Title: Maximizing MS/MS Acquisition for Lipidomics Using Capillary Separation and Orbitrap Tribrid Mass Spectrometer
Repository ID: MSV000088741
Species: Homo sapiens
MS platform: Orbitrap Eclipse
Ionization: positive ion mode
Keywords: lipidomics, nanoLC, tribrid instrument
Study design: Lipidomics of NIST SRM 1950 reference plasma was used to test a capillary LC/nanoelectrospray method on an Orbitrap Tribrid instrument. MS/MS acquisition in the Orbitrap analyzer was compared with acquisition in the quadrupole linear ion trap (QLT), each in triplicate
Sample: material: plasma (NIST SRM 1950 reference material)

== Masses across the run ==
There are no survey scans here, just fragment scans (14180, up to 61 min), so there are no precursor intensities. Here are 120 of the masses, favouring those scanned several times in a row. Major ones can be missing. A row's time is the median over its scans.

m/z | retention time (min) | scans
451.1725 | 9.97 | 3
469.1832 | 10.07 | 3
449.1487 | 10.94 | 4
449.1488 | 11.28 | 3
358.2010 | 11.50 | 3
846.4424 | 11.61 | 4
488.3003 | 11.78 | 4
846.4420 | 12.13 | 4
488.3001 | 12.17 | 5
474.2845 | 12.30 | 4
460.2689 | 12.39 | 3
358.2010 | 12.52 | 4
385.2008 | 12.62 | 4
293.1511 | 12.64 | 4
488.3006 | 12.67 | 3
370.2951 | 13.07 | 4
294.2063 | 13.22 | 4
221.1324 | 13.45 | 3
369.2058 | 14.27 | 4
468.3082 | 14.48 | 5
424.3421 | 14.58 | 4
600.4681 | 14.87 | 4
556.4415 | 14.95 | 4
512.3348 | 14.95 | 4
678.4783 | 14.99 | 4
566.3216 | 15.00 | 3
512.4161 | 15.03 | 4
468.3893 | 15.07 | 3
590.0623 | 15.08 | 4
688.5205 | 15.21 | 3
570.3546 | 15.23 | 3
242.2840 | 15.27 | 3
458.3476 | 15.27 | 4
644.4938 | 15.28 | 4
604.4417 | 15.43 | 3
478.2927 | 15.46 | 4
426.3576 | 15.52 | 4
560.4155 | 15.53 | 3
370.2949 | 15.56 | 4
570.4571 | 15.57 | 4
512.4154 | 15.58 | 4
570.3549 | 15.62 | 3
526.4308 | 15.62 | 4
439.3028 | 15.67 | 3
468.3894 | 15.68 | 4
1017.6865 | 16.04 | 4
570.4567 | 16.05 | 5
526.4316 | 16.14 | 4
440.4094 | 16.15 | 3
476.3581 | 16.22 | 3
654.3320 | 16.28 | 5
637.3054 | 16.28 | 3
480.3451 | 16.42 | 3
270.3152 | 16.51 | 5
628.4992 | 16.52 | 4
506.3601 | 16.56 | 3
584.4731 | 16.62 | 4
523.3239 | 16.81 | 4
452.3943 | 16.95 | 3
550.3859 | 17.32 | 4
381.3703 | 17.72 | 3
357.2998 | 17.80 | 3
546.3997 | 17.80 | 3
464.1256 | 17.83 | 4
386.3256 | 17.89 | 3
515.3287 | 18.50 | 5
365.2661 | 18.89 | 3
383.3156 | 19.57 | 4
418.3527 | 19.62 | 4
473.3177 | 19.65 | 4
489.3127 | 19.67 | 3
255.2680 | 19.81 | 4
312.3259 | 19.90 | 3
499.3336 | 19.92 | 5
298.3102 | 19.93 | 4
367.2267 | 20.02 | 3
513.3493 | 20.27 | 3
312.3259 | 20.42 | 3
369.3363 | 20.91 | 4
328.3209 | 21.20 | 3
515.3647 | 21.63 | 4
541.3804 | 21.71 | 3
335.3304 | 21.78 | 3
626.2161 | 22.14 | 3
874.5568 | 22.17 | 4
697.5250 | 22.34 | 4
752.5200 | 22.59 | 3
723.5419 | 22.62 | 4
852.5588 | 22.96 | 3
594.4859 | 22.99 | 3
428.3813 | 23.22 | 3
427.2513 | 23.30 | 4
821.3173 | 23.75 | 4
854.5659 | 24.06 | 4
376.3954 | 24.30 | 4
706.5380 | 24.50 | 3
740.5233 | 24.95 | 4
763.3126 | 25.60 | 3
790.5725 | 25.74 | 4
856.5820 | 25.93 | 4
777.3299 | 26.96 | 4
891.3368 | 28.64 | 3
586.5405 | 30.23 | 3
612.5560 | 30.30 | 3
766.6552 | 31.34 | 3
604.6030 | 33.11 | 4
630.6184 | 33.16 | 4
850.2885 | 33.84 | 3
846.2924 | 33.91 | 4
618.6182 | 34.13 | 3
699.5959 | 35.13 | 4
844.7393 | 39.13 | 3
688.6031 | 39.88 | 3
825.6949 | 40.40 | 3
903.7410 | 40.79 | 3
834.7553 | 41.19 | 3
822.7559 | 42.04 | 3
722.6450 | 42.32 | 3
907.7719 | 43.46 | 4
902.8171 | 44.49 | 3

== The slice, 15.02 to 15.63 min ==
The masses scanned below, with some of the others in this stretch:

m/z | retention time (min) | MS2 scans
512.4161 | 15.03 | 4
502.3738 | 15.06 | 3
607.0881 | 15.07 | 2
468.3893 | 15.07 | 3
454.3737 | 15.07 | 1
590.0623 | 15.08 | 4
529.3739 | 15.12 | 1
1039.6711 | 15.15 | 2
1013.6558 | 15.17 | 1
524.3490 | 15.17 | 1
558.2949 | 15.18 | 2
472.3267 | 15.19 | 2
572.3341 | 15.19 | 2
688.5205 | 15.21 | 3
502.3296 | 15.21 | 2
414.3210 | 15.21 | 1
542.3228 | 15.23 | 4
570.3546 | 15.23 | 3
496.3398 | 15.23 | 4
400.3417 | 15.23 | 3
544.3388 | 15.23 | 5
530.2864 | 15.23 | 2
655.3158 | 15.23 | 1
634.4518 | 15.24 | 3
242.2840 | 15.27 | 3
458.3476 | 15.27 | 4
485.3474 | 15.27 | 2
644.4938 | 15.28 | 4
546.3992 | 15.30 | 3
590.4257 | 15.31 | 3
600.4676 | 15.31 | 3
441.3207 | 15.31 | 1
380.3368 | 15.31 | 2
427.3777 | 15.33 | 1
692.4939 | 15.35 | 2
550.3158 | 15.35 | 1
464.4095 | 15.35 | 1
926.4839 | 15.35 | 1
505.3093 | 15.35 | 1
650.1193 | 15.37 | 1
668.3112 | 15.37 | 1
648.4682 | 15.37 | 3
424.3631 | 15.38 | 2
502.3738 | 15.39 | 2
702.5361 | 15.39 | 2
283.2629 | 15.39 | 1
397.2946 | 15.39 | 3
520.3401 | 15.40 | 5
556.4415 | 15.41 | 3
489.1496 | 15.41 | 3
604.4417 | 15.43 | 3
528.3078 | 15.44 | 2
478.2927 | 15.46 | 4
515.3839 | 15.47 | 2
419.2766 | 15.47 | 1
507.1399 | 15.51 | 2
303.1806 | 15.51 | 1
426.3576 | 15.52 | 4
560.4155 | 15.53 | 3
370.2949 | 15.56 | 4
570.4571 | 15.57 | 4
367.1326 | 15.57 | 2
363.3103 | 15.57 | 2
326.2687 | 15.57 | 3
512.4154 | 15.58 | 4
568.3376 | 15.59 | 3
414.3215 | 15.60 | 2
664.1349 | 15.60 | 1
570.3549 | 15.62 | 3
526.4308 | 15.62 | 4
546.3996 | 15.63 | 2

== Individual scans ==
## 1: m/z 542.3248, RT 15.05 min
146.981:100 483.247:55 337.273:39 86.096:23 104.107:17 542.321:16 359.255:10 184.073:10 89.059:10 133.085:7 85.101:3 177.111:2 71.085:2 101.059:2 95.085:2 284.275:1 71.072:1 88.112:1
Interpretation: Likely formula C26H50NO7P ([M+Na]+, ion C26H50NNaO7P+). Class: Glycerophospholipids.
Peak assignments:
  542.321 = C26H50NNaO7P+ precursor
  483.247 = C23H41NaO7P+ (loss of C3H9N)
  359.255 = C21H36NaO3+
  337.273 = C21H37O3+
  146.981 = C2H5NaO4P+
  104.107 = C5H14NO+
  86.096 = C5H12N+

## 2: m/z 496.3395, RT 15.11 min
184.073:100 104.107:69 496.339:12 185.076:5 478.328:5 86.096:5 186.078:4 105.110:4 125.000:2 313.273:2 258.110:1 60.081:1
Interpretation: lysophosphatidylcholine; LPC 16:0; C24H50NO7P; [M+H]+.
Peak assignments:
  496.339 = C24H51NO7P+ precursor
  478.328 = C24H49NO6P+ (loss of H2O)
  184.073 = C5H15NO4P+
  104.107 = C5H14NO+
  86.096 = C5H12N+

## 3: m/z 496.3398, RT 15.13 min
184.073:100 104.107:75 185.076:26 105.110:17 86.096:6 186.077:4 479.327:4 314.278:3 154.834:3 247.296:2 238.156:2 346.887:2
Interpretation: Fragments are those of a lysophosphatidylcholine. Mass fits LPC 16:0, C24H50NO7P, as [M+H]+.
Peak assignments:
  184.073 = C5H15NO4P+
  104.107 = C5H14NO+
  86.096 = C5H12N+

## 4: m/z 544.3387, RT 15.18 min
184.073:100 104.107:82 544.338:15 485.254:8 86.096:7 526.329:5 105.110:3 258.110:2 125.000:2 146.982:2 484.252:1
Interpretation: LPC 20:4, C28H50NO7P, [M+H]+; lysophosphatidylcholine by its class-specific fragments.
Peak assignments:
  544.338 = C28H51NO7P+ precursor
  526.329 = C28H49NO6P+ (loss of H2O)
  184.073 = C5H15NO4P+
  104.107 = C5H14NO+
  86.096 = C5H12N+

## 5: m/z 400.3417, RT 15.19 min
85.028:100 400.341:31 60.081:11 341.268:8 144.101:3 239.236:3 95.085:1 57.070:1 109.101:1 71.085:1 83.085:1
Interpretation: Composition C23H46NO4+; not identified further. Class: Fatty Acyls.
Peak assignments:
  400.341 = C23H46NO4+ precursor
  341.268 = C20H37O4+ (loss of C3H9N)
  85.028 = C4H5O2+
  60.081 = C3H10N+

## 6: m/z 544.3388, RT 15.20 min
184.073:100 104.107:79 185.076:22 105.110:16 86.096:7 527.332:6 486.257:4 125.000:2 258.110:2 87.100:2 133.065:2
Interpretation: Level 3: LPC 20:4 | C28H50NO7P | [M+H]+.
Peak assignments:
  184.073 = C5H15NO4P+
  104.107 = C5H14NO+
  86.096 = C5H12N+

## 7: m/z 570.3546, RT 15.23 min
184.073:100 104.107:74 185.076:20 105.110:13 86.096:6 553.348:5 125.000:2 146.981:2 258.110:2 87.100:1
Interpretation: [M+H]+ of LPC 22:5, C30H52NO7P (rule-based lipid annotation).
Peak assignments:
  184.073 = C5H15NO4P+
  104.107 = C5H14NO+
  86.096 = C5H12N+

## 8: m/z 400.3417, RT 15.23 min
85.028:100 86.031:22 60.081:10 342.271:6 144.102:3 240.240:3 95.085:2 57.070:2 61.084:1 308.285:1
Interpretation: Composition C23H46NO4+; not identified further. Class: Fatty Acyls.
Peak assignments:
  85.028 = C4H5O2+
  60.081 = C3H10N+

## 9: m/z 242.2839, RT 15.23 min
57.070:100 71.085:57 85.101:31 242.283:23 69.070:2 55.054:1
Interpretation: Composition C16H36N+; not identified further. Class: Organonitrogen compounds.
Peak assignments:
  242.283 = C16H36N+ precursor
  85.101 = C6H13+
  71.085 = C5H11+
  57.070 = C4H9+

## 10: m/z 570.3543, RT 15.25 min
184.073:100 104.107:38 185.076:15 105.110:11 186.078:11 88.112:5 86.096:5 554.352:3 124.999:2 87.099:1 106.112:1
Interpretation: [M+H]+ of LPC 22:5, C30H52NO7P (rule-based lipid annotation).
Peak assignments:
  184.073 = C5H15NO4P+
  104.107 = C5H14NO+
  88.112 = C5H14N+
  86.096 = C5H12N+

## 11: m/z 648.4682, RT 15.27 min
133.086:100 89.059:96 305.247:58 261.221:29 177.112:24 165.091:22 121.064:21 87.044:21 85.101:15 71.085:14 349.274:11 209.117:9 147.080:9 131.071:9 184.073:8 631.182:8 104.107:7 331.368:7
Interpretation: Composition C34H66NO10+; not identified further. Class: Phenol ethers.
Peak assignments:
  349.274 = C25H35N+•
  305.247 = C20H33O2+
  261.221 = C18H29O+
  209.117 = C12H17O3+
  165.091 = C10H13O2+
  147.080 = C10H11O+
  131.071 = C6H11O3+
  121.064 = C8H9O+
  87.044 = C4H7O2+
  85.101 = C6H13+
  71.085 = C5H11+

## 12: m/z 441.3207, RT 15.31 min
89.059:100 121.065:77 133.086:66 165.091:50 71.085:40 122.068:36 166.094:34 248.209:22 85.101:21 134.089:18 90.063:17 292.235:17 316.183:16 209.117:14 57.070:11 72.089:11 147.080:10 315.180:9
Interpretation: Tentatively CCCCCCCCCc1ccc(OCCOCCOCCOCCOCCO)cc1 or a related isomer (C25H44O6, [M+H]+).
Peak assignments:
  315.180 = C16H27O6+
  209.117 = C12H17O3+
  165.091 = C10H13O2+
  147.080 = C10H11O+
  121.065 = C8H9O+
  85.101 = C6H13+
  71.085 = C5H11+
  57.070 = C4H9+
Chance of each structure for C25H44O6 [M+H]+:
  CCCCCCCCCc1ccc(OCCOCCOCCOCCOCCO)cc1 (0.27)
  CCCCCCC(C)(C)c1ccc(OCCOCCOCCOCCOCCO)cc1 (0.14)
  not listed (0.59)

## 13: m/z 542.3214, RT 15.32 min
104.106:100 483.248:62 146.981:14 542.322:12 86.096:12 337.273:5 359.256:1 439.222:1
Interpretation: Likely formula C26H50NO7P ([M+Na]+, ion C26H50NNaO7P+). Class: Glycerophospholipids.
Peak assignments:
  542.322 = C26H50NNaO7P+ precursor
  483.248 = C23H41NaO7P+ (loss of C3H9N)
  337.273 = C21H37O3+
  146.981 = C2H5NaO4P+
  104.106 = C5H14NO+
  86.096 = C5H12N+

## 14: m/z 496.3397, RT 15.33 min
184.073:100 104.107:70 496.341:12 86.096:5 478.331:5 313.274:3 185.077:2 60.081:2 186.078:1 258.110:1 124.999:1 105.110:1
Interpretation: LPC 16:0, C24H50NO7P, [M+H]+; lysophosphatidylcholine by its class-specific fragments.
Peak assignments:
  496.341 = C24H51NO7P+ precursor
  184.073 = C5H15NO4P+
  104.107 = C5H14NO+
  86.096 = C5H12N+

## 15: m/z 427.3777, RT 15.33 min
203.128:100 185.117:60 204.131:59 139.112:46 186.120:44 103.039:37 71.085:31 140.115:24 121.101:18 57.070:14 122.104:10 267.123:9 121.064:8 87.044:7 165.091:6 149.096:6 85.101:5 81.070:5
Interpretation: Likely formula C26H50O4 ([M+H]+, ion C26H51O4+). Class: Fatty Acyls.
Peak assignments:
  203.128 = C10H19O4+
  185.117 = C10H17O3+
  165.091 = C10H13O2+
  149.096 = C10H13O+
  139.112 = C9H15O+
  121.101 = C9H13+
  121.064 = C8H9O+
  103.039 = C4H7O3+
  87.044 = C4H7O2+
  85.101 = C6H13+
  81.070 = C6H9+
  71.085 = C5H11+
  57.070 = C4H9+
Chance of each structure for C26H50O4 [M+H]+:
  bis (2ethylhexyl) sebacate, CCCCC(CC)COC(=O)CCCCCCCCC(=O)OCC(CC)CCCC (0.10)
  Dioctyl sebacate, CCCCCCCCOC(=O)CCCCCCCCC(=O)OCCCCCCCC (0.10)
  bis(6-methylheptyl) decanedioate, CC(C)CCCCCOC(=O)CCCCCCCCC(=O)OCCCCCC(C)C (0.03)
  not listed (0.77)

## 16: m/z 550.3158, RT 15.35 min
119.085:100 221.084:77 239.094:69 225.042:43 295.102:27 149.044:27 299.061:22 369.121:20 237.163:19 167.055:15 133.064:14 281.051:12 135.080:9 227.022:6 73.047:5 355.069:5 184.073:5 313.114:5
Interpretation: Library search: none. No confident formula. Fragments with one fitting formula: 135.080 C9H11O+, 119.085 C9H11+.

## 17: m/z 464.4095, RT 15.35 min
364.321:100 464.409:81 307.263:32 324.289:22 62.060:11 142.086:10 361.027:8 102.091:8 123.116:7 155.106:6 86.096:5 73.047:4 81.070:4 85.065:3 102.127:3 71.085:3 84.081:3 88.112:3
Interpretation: Likely formula C29H53NO3 ([M+H]+, ion C29H54NO3+). Class: Fatty Acyls.
Peak assignments:
  464.409 = C29H54NO3+ precursor
  364.321 = C23H42NO2+
  324.289 = C20H38NO2+
  307.263 = C20H35O2+
  155.106 = C9H15O2+
  142.086 = C7H12NO2+
  123.116 = C9H15+
  102.091 = C5H12NO+
  86.096 = C5H12N+
  81.070 = C6H9+
  62.060 = C2H8NO+
Chance of each structure for C29H53NO3 [M+H]+:
  CCCCCC=CCC=CCCCCCCCC(=O)OCCN1C(C)(C)CC(O)CC1(C)C (in silico) (0.20)
  not listed (0.80)

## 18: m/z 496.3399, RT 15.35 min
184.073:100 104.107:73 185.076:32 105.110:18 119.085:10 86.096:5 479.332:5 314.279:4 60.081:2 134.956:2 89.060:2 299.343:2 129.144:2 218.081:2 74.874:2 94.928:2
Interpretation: LPC 16:0, C24H50NO7P, [M+H]+; lysophosphatidylcholine by its class-specific fragments.
Peak assignments:
  184.073 = C5H15NO4P+
  119.085 = C9H11+
  104.107 = C5H14NO+
  86.096 = C5H12N+

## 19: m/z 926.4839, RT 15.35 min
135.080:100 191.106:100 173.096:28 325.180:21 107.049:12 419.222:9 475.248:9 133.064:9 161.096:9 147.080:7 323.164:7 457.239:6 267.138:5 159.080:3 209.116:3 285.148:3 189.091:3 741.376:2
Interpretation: Tentatively CC(C)(c1ccc(OCC(O)COc2ccc(C(C)(C)c3ccc(OCC4CO4)cc3)cc2)cc1)c1ccc(OCC(O)COc2ccc(C(C)(C)c3ccc(OCC4CO4)cc3)cc2)cc1 (C57H64O10, [M+NH4]+).
Peak assignments:
  475.248 = C30H35O5+
  325.180 = C21H25O3+
  323.164 = C21H23O3+
  267.138 = C18H19O2+
  191.106 = C12H15O2+
  173.096 = C12H13O+
  161.096 = C11H13O+
  147.080 = C10H11O+
  135.080 = C9H11O+
  133.064 = C9H9O+
  107.049 = C7H7O+
Chance of each structure for C57H64O10 [M+NH4]+:
  CC(C)(c1ccc(OCC(O)COc2ccc(C(C)(C)c3ccc(OCC4CO4)cc3)cc2)cc1)c1ccc(OCC(O)COc2ccc(C(C)(C)c3ccc(OCC4CO4)cc3)cc2)cc1 (0.65)
  not listed (0.35)

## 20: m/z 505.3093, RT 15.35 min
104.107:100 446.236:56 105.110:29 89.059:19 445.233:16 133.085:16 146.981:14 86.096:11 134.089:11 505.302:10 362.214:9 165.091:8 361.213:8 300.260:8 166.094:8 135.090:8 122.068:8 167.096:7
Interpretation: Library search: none. No confident formula. Precursor loses C3H9N to 446.236. Fragments with one fitting formula: 133.085 C6H13O3+, 104.107 C5H14NO+, 89.059 C4H9O2+, 86.096 C5H12N+.

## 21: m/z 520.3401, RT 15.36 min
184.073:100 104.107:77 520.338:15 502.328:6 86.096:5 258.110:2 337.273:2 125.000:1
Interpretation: lysophosphatidylcholine; LPC 18:2; C26H50NO7P; [M+H]+. The chain is known only by its carbons and double bonds.
Peak assignments:
  520.338 = C26H51NO7P+ precursor
  502.328 = C26H49NO6P+ (loss of H2O)
  184.073 = C5H15NO4P+
  104.107 = C5H14NO+
  86.096 = C5H12N+

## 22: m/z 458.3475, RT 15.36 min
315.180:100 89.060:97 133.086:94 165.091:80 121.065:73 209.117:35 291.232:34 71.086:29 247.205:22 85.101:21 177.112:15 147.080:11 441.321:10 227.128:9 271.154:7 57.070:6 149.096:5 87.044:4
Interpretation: Comes out with scan 12, and the two masses fit one molecule, C25H44O6, as [M+H]+ there and [M+NH4]+ here. The ion is then C25H48NO6+.
Peak assignments:
  441.321 = C25H45O6+ (loss of NH3)
  315.180 = C16H27O6+
  271.154 = C14H23O5+
  247.205 = C17H27O+
  227.128 = C12H19O4+
  209.117 = C12H17O3+
  165.091 = C10H13O2+
  149.096 = C10H13O+
  147.080 = C10H11O+
  121.065 = C8H9O+
  87.044 = C4H7O2+
  85.101 = C6H13+
  71.086 = C5H11+
  57.070 = C4H9+
Chance of each structure for C25H44O6 [M+NH4]+:
  CCCCCCC(C)(C)c1ccc(OCCOCCOCCOCCOCCO)cc1 (0.28)
  CCCCCCCCCc1ccc(OCCOCCOCCOCCOCCO)cc1 (0.14)
  not listed (0.58)

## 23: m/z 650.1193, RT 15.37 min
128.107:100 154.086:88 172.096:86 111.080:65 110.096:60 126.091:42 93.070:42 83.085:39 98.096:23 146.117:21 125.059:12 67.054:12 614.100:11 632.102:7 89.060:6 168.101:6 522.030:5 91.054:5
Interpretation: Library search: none. Candidate ion formulas, none certain: C24H28NO20+ 0.77. If C24H28NO20+: fragment formulas: 172.096 C8H14NO3+, 168.101 C9H14NO2+, 154.086 C8H12NO2+, 125.059 C7H9O2+, 111.080 C7H11O+, 93.070 C7H9+, 91.054 C7H7+, 89.060 C4H9O2+, 83.085 C6H11+, 67.054 C5H7+.

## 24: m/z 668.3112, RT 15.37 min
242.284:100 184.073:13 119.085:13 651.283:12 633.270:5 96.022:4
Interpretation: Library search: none. No confident formula. Precursor loses NH3 to 651.283. Fragments with one fitting formula: 119.085 C9H11+.

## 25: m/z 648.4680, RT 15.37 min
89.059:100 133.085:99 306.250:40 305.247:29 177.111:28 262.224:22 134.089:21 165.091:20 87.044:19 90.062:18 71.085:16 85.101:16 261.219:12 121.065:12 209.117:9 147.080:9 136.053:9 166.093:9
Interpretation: Likely formula C34H62O10 ([M+NH4]+, ion C34H66NO10+).
Peak assignments:
  305.247 = C20H33O2+
  209.117 = C12H17O3+
  165.091 = C10H13O2+
  147.080 = C10H11O+
  121.065 = C8H9O+
  87.044 = C4H7O2+
  85.101 = C6H13+
  71.085 = C5H11+

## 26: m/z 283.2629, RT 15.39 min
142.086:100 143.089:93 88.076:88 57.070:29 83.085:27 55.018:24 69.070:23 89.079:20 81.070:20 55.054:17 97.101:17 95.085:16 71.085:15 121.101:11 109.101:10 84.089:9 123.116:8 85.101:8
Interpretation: Best ion formula, uncertain: C18H35O2+. This spectrum alone may not be enough to confirm it. Some main peaks are unassigned, so the spectrum may be mixed.

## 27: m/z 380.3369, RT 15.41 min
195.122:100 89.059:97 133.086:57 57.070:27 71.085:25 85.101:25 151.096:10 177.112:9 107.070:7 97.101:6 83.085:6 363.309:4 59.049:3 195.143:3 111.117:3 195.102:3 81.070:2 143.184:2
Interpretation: [M+NH4]+ of C20H42O5; probably 3,6,9,12-Tetraoxatetracosan-1-ol, CCCCCCCCCCCCOCCOCCOCCOCCO or a near isomer. Class: Organooxygen compounds.
Peak assignments:
  195.122 = C8H19O5+
  151.096 = C6H15O4+
  107.070 = C4H11O3+
  97.101 = C7H13+
  85.101 = C6H13+
  83.085 = C6H11+
  71.085 = C5H11+
  57.070 = C4H9+

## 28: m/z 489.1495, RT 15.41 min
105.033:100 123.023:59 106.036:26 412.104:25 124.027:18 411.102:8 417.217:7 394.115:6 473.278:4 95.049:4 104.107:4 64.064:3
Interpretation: Best ion formula, uncertain: C32H22FO4+.
Peak assignments:
  411.102 = C26H16FO4+ (loss of C6H6)
  105.033 = C7H5O+

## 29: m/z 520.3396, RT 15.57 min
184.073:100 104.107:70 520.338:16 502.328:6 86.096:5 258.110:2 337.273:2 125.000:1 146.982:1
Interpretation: [M+H]+ of LPC 18:2, C26H50NO7P (rule-based lipid annotation).
Peak assignments:
  520.338 = C26H51NO7P+ precursor
  502.328 = C26H49NO6P+ (loss of H2O)
  184.073 = C5H15NO4P+
  104.107 = C5H14NO+
  86.096 = C5H12N+

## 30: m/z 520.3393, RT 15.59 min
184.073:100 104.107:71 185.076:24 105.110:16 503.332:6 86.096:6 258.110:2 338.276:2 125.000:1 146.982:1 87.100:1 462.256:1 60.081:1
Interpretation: lysophosphatidylcholine; LPC 18:2; C26H50NO7P; [M+H]+.
Peak assignments:
  184.073 = C5H15NO4P+
  104.107 = C5H14NO+
  86.096 = C5H12N+

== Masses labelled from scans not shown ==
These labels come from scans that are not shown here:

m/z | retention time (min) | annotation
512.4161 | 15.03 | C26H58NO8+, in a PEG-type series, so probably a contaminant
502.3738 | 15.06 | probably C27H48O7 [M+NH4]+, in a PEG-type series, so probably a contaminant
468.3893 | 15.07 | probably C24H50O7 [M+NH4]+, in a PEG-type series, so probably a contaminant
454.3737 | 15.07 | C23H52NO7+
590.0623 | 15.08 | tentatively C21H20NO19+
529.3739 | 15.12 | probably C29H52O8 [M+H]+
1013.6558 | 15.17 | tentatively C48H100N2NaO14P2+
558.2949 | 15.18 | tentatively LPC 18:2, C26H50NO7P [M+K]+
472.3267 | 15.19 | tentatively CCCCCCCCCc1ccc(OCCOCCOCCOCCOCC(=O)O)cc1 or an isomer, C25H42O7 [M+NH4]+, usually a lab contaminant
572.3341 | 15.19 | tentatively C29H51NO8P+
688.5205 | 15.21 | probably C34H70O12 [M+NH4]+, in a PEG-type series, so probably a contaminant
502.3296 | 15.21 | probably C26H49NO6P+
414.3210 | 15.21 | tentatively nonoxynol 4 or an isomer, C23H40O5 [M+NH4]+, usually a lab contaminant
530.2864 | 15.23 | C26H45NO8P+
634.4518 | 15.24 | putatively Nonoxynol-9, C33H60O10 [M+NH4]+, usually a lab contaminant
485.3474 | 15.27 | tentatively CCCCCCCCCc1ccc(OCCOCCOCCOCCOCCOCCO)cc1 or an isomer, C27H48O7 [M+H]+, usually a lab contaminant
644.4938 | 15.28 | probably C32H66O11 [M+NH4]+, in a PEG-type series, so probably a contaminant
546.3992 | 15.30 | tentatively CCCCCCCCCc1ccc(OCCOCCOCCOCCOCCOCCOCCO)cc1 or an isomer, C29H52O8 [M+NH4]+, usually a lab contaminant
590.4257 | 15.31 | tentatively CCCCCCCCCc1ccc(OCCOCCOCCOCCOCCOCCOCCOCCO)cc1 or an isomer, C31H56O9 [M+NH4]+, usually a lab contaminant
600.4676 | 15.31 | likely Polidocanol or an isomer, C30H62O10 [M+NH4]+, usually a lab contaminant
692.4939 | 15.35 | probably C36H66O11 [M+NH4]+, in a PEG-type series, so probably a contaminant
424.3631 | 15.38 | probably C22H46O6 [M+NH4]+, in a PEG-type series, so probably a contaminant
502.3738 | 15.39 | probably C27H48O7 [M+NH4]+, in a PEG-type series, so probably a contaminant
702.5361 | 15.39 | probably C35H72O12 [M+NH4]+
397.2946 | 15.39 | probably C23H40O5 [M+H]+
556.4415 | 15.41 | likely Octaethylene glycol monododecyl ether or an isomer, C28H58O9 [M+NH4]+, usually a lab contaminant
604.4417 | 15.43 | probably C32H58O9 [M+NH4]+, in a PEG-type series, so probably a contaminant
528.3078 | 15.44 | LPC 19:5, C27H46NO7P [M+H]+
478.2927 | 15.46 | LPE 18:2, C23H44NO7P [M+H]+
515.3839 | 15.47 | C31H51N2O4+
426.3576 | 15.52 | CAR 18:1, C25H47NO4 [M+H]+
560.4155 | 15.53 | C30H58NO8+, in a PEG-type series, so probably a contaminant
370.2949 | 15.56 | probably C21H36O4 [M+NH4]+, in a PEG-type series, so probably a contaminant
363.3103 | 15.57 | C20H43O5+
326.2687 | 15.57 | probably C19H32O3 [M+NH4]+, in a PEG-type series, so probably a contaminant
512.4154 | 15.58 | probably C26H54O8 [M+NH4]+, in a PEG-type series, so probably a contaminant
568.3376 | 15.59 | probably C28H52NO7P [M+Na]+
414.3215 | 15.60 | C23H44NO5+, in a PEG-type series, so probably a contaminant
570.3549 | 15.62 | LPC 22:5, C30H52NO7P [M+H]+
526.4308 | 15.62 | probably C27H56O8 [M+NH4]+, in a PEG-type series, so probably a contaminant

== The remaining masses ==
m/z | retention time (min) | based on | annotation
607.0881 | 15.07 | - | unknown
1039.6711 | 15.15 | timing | probably [2M+H]+ of the molecule that gives 558.2949 (tentatively LPC 18:2)
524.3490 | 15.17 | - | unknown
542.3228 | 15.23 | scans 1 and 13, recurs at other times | probably C26H50NO7P [M+Na]+ (perhaps background, or a peak's tail)
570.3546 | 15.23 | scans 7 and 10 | LPC 22:5, C30H52NO7P [M+H]+
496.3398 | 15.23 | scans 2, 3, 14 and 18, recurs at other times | LPC 16:0, C24H50NO7P [M+H]+ (perhaps background, or a peak's tail)
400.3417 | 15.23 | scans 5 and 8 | C23H46NO4+
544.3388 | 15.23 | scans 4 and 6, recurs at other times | LPC 20:4, C28H50NO7P [M+H]+ (perhaps background, or a peak's tail)
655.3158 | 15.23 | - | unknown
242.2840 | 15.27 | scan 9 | C16H36N+
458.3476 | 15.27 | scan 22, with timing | probably [M+NH4]+ of the molecule that gives 441.3207 (tentatively CCCCCCCCCc1ccc(OCCOCCOCCOCCOCCO)cc1 or an isomer), usually a lab contaminant
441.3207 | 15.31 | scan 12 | tentatively CCCCCCCCCc1ccc(OCCOCCOCCOCCOCCO)cc1 or an isomer, C25H44O6 [M+H]+, usually a lab contaminant
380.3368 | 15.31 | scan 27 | likely 3,6,9,12-Tetraoxatetracosan-1-ol or an isomer, C20H42O5 [M+NH4]+, usually a lab contaminant
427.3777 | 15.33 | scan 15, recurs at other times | probably C26H50O4 [M+H]+ (perhaps background, or a peak's tail)
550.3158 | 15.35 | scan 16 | unknown
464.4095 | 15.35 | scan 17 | probably C29H53NO3 [M+H]+
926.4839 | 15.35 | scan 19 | tentatively CC(C)(c1ccc(OCC(O)COc2ccc(C(C)(C)c3ccc(OCC4CO4)cc3)cc2)cc1)c1ccc(OCC(O)COc2ccc(C(C)(C)c3ccc(OCC4CO4)cc3)cc2)cc1, C57H64O10 [M+NH4]+, usually a lab contaminant
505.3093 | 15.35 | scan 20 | unknown
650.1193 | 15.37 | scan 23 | unknown
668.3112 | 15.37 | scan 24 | unknown
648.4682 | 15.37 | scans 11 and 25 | probably C34H62O10 [M+NH4]+, in a PEG-type series, so probably a contaminant
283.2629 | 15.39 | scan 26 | tentatively C18H35O2+ (the spectrum may be mixed)
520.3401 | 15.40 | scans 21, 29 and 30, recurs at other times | LPC 18:2, C26H50NO7P [M+H]+ (perhaps background, or a peak's tail)
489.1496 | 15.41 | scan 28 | tentatively C32H22FO4+
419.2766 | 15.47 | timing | probably [M+Na]+ of the molecule that gives 397.2946 (C23H40O5)
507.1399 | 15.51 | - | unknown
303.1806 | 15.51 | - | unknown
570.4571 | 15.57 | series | likely a PEG-type polymer or detergent, one of a series with steps of C2H4O
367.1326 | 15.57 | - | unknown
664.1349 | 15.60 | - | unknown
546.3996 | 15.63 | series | likely a PEG-type polymer or detergent, one of a series with steps of C2H4O

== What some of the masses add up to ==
- At 15.18 min, 2 masses probably come from one molecule, tentatively LPC 18:2 (C26H50NO7P): 558.2949 [M+K]+ and 1039.6711 [2M+H]+.
- At 15.31 min, 2 masses probably come from one molecule, tentatively CCCCCCCCCc1ccc(OCCOCCOCCOCCOCCO)cc1 or an isomer (C25H44O6), usually a lab contaminant: 441.3207 [M+H]+ and 458.3476 [M+NH4]+.
- At 15.39 min, 2 masses probably come from one molecule, C23H40O5: 397.2946 [M+H]+ and 419.2766 [M+Na]+.